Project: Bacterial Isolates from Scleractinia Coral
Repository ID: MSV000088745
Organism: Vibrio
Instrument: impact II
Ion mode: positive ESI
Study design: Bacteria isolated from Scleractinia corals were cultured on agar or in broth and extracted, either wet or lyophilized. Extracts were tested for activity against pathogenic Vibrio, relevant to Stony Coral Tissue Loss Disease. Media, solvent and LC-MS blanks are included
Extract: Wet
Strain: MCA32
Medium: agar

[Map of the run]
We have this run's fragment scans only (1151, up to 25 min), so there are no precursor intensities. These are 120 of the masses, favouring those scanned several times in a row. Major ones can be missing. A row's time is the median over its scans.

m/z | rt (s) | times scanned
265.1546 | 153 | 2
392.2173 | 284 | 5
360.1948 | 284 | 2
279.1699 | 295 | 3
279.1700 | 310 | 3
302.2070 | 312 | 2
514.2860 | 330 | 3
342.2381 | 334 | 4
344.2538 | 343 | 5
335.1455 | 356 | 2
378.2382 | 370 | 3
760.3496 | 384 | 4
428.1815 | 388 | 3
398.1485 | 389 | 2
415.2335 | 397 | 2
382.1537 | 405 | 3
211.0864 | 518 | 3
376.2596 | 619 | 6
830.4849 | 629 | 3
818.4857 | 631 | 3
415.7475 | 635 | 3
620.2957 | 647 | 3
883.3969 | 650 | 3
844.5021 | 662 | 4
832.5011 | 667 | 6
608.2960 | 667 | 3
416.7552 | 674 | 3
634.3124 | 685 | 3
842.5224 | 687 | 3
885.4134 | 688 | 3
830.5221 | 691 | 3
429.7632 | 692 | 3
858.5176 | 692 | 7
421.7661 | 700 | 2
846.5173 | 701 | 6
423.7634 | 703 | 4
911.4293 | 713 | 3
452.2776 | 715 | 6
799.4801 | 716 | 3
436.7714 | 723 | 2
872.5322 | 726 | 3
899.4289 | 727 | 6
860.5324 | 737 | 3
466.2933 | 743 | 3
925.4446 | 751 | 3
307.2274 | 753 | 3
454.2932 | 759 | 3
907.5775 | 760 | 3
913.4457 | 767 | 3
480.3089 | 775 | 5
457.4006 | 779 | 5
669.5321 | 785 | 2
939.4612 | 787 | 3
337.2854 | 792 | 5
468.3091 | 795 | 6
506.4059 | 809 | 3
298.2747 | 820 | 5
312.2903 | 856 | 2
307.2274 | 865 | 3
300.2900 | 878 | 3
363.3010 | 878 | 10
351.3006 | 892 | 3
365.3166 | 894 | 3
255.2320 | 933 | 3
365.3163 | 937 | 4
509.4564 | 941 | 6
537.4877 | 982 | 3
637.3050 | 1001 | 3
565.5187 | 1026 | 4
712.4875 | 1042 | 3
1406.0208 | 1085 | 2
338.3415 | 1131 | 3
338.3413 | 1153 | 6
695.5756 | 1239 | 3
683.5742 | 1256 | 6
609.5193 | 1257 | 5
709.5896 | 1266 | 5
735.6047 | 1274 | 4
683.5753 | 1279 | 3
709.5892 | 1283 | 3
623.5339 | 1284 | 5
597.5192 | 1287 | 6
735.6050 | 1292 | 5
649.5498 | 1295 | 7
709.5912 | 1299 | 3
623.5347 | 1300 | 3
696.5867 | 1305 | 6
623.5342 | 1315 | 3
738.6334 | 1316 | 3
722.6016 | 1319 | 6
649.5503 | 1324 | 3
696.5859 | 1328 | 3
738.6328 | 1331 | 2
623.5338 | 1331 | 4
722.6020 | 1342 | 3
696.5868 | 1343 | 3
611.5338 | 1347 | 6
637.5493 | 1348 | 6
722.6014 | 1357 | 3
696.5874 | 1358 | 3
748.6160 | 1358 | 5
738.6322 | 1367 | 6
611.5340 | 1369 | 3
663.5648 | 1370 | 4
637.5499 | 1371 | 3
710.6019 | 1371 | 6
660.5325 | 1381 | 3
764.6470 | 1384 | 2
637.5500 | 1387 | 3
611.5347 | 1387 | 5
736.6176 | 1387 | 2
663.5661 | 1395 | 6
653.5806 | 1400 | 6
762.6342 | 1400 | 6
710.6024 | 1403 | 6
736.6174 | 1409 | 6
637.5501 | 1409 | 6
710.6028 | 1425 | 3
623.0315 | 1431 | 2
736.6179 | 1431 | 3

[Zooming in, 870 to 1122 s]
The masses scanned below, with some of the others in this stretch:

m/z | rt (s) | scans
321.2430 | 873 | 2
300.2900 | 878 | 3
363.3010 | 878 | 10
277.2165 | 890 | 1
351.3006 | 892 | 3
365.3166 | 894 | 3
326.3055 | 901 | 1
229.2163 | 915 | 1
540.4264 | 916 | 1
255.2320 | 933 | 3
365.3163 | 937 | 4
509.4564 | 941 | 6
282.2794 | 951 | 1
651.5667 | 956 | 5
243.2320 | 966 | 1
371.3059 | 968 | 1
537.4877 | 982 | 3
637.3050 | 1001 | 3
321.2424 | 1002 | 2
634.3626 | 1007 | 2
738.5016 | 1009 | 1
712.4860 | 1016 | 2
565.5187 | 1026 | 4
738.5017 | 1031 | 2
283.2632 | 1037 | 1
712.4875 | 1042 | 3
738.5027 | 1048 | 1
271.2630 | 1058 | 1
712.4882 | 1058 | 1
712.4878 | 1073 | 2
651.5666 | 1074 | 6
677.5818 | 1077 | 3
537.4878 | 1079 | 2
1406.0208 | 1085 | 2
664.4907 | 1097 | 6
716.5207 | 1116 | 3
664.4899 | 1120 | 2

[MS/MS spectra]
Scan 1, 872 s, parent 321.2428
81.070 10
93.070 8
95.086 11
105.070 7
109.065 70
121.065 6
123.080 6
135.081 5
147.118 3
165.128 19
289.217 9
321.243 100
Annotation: C20H33O3+; most likely C20H32O3 as [M+H]+. No structure assigned. Estimated probability 0.83.

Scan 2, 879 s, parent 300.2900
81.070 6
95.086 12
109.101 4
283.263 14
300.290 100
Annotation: Ion formula C18H38NO2+; adduct and structure open. Estimated probability 0.92.

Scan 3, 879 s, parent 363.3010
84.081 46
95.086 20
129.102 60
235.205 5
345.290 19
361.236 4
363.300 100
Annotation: Ion formula C22H39N2O2+; adduct and structure open. Estimated probability 0.99.

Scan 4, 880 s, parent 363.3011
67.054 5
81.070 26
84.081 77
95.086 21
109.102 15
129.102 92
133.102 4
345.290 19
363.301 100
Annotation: Ion formula C22H39N2O2+; adduct and structure open. Estimated probability 0.99. Likely class: Carboxylic acids and derivatives.

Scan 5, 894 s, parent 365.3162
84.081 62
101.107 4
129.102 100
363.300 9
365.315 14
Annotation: C22H41N2O2+; most likely C22H40N2O2 as [M+H]+. No structure assigned. Estimated probability 0.77.
Candidates for C22H40N2O2 [M+H]+, with the chance of each:
  0.17 CCCCCCCCCCCCCC=CC(=O)NC1CCCCNC1=O (in silico)
  0.83 something else

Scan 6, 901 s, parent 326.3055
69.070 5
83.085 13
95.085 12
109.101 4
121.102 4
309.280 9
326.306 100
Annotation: Ion formula C20H40NO2+; adduct and structure open. Estimated probability 1.00.

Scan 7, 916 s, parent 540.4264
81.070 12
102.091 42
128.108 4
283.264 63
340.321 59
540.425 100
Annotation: C31H58NO6+; most likely C31H57NO6 as [M+H]+. No structure assigned. Estimated probability 0.89. Likely class: Fatty Acyls. This scan alone may not settle the call.
Candidates for C31H57NO6 [M+H]+, with the chance of each:
  0.20 CCCCCCCCCCCCCCCC(=O)OCCN1C(C)(C)CC(OC(=O)CCC(=O)O)CC1(C)C (in silico)
  0.80 something else

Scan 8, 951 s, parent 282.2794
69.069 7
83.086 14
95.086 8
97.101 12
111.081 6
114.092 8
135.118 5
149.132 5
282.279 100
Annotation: C18H36NO+; most likely C18H35NO as [M+H]+. No structure assigned. Estimated probability 0.72. Likely class: Fatty Acyls.

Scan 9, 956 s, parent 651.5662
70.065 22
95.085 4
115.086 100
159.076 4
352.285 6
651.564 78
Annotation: Tentatively CCCCCCCCC=CCCCCCCCCCCCC(=O)OC(CCCCC)CCCCCC(=O)NC(CCCN)C(=O)O or a related isomer (C39H74N2O5, [M+H]+). Estimated probability 0.53. Likely class: Carboxylic acids and derivatives.

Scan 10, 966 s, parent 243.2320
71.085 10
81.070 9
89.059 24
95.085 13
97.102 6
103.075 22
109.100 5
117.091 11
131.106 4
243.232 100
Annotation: Likely Pentadecanoic acid, CCCCCCCCCCCCCCC(=O)O or a close isomer (C15H30O2, [M+H]+). Estimated probability 0.74. Likely class: Fatty Acyls.
Candidates for C15H30O2 [M+H]+, with the chance of each:
  0.39 Pentadecanoic acid, CCCCCCCCCCCCCCC(=O)O
  0.07 Methyl tetradecanoate, CCCCCCCCCCCCCC(=O)OC
  0.54 something else

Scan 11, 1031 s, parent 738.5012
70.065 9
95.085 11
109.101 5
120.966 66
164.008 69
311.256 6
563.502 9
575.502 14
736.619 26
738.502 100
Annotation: C39H74NNaO8P+; most likely C39H74NO8P as [M+Na]+. No structure assigned. Estimated probability 0.95.

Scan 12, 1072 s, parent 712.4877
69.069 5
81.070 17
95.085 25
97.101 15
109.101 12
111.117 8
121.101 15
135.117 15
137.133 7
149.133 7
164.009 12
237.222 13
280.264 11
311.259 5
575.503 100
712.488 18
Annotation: [M+Na]+ of PE 32:1, C37H72NO8P. Another ion of the same compound would help confirm this. Estimated probability 0.91.

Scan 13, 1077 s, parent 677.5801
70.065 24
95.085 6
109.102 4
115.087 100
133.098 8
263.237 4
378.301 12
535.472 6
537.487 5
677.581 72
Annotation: C41H77N2O5+; most likely C41H76N2O5 as [M+H]+. No structure assigned. Estimated probability 0.89.
Candidates for C41H76N2O5 [M+H]+, with the chance of each:
  0.18 CCCCCCCCC=CCCCCCCCC(=O)OC(C=CCCCCCCCC)CCCCCCC(=O)NC(CCCN)C(=O)O
  0.06 CCCCCC=CCC=CCCCCCCCC(=O)OC(CCCCCCCCC)CCCCCCCC(=O)NC(CCCN)C(=O)O
  0.04 CCCCCC=CCC=CCCCCCCCCCC(=O)OC(CCCCCCCC)CCCCCCC(=O)NC(CCCN)C(=O)O
  0.04 CCCCCCC=CCC=CCCCCCCCC(=O)OC(CCCCCCCC)CCCCCCCC(=O)NC(CCCN)C(=O)O
  0.04 CCCCCCC=CCC=CCCCCCCCCCC(=O)OC(CCCCCCC)CCCCCCC(=O)NC(CCCN)C(=O)O
  0.64 something else

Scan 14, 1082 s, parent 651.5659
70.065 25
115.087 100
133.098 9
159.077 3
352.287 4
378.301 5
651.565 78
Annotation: Ion formula C39H75N2O5+; adduct and structure open. Estimated probability 0.96. Likely class: Carboxylic acids and derivatives.

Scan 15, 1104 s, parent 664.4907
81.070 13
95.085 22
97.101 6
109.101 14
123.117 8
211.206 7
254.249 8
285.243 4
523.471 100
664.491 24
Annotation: Level 3: PE 30:0 | C35H70NO8P | [M+H]+. Sum composition; the individual chains are not resolved.

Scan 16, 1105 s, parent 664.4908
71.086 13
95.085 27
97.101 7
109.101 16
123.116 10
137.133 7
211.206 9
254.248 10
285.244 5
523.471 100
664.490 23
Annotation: Level 3: PE 30:0 | C35H70NO8P | [M+H]+.

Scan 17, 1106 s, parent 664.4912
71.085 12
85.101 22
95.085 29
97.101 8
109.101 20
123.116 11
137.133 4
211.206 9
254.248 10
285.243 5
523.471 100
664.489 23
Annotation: Fragments are those of a phosphatidylethanolamine. Mass fits PE 30:0, C35H70NO8P, as [M+H]+.

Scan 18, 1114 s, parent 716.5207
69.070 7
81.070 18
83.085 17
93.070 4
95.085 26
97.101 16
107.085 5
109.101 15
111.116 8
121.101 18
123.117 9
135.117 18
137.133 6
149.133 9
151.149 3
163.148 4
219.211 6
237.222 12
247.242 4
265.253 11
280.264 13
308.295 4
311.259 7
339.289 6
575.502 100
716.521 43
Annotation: PE 34:2, C39H74NO8P, [M+H]+; phosphatidylethanolamine by its class-specific fragments. Sum composition; the individual chains are not resolved.

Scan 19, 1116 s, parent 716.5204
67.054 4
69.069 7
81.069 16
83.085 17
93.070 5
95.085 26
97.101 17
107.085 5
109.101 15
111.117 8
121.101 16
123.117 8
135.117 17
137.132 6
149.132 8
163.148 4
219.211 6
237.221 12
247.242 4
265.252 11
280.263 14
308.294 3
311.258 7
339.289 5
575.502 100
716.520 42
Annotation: [M+H]+ of PE 34:2, C39H74NO8P (rule-based lipid annotation).

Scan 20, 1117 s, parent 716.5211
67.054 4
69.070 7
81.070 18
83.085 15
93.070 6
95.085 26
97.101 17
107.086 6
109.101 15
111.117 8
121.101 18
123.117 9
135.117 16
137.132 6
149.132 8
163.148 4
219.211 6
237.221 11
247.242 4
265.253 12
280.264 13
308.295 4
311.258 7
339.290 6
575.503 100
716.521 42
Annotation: PE 34:2, C39H74NO8P, [M+H]+; phosphatidylethanolamine by its class-specific fragments. Only the total of carbons and double bonds is known.

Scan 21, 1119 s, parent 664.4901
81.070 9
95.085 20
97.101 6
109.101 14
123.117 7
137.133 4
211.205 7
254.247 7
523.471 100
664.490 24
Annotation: phosphatidylethanolamine; PE 30:0; C35H70NO8P; [M+H]+.

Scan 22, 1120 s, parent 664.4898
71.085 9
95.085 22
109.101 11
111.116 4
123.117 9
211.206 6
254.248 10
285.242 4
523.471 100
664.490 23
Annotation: Fragments are those of a phosphatidylethanolamine. Mass fits PE 30:0, C35H70NO8P, as [M+H]+.

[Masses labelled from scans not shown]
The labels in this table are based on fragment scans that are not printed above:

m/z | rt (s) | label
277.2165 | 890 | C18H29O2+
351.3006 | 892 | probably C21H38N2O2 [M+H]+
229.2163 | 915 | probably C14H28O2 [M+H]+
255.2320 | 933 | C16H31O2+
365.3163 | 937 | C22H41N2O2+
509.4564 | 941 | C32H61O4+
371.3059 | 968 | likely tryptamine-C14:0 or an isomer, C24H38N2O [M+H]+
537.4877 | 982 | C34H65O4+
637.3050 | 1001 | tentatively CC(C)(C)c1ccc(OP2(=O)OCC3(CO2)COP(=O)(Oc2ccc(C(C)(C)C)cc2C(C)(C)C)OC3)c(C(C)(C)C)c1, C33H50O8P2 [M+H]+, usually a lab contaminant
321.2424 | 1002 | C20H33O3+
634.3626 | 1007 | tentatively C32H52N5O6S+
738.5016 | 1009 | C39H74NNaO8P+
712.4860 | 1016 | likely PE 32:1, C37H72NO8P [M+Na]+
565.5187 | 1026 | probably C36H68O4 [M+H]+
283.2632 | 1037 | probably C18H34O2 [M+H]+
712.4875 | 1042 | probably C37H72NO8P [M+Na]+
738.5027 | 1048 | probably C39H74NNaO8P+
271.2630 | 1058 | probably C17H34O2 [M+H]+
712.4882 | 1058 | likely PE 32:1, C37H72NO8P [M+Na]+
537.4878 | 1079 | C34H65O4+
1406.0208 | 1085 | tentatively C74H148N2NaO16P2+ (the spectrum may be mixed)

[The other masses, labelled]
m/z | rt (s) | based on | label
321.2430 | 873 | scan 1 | probably C20H32O3 [M+H]+
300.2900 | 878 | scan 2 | C18H38NO2+
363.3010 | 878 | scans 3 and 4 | C22H39N2O2+
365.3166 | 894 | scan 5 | probably C22H40N2O2 [M+H]+
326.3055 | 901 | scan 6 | C20H40NO2+
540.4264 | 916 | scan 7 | probably C31H57NO6 [M+H]+
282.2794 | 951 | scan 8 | probably C18H35NO [M+H]+
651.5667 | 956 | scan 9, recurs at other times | tentatively CCCCCCCCC=CCCCCCCCCCCCC(=O)OC(CCCCC)CCCCCC(=O)NC(CCCN)C(=O)O or an isomer, C39H74N2O5 [M+H]+ (perhaps background, or a peak's tail)
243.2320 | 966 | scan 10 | likely Pentadecanoic acid or an isomer, C15H30O2 [M+H]+
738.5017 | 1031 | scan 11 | probably C39H74NO8P [M+Na]+
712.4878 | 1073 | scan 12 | likely PE 32:1, C37H72NO8P [M+Na]+
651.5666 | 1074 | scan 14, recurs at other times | C39H75N2O5+ (perhaps background, or a peak's tail)
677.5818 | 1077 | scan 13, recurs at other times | probably C41H76N2O5 [M+H]+ (perhaps background, or a peak's tail)
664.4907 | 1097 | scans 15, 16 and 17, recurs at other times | PE 30:0, C35H70NO8P [M+H]+ (perhaps background, or a peak's tail)
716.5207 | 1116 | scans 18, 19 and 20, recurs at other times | PE 34:2, C39H74NO8P [M+H]+ (perhaps background, or a peak's tail)
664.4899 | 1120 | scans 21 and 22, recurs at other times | PE 30:0, C35H70NO8P [M+H]+ (perhaps background, or a peak's tail)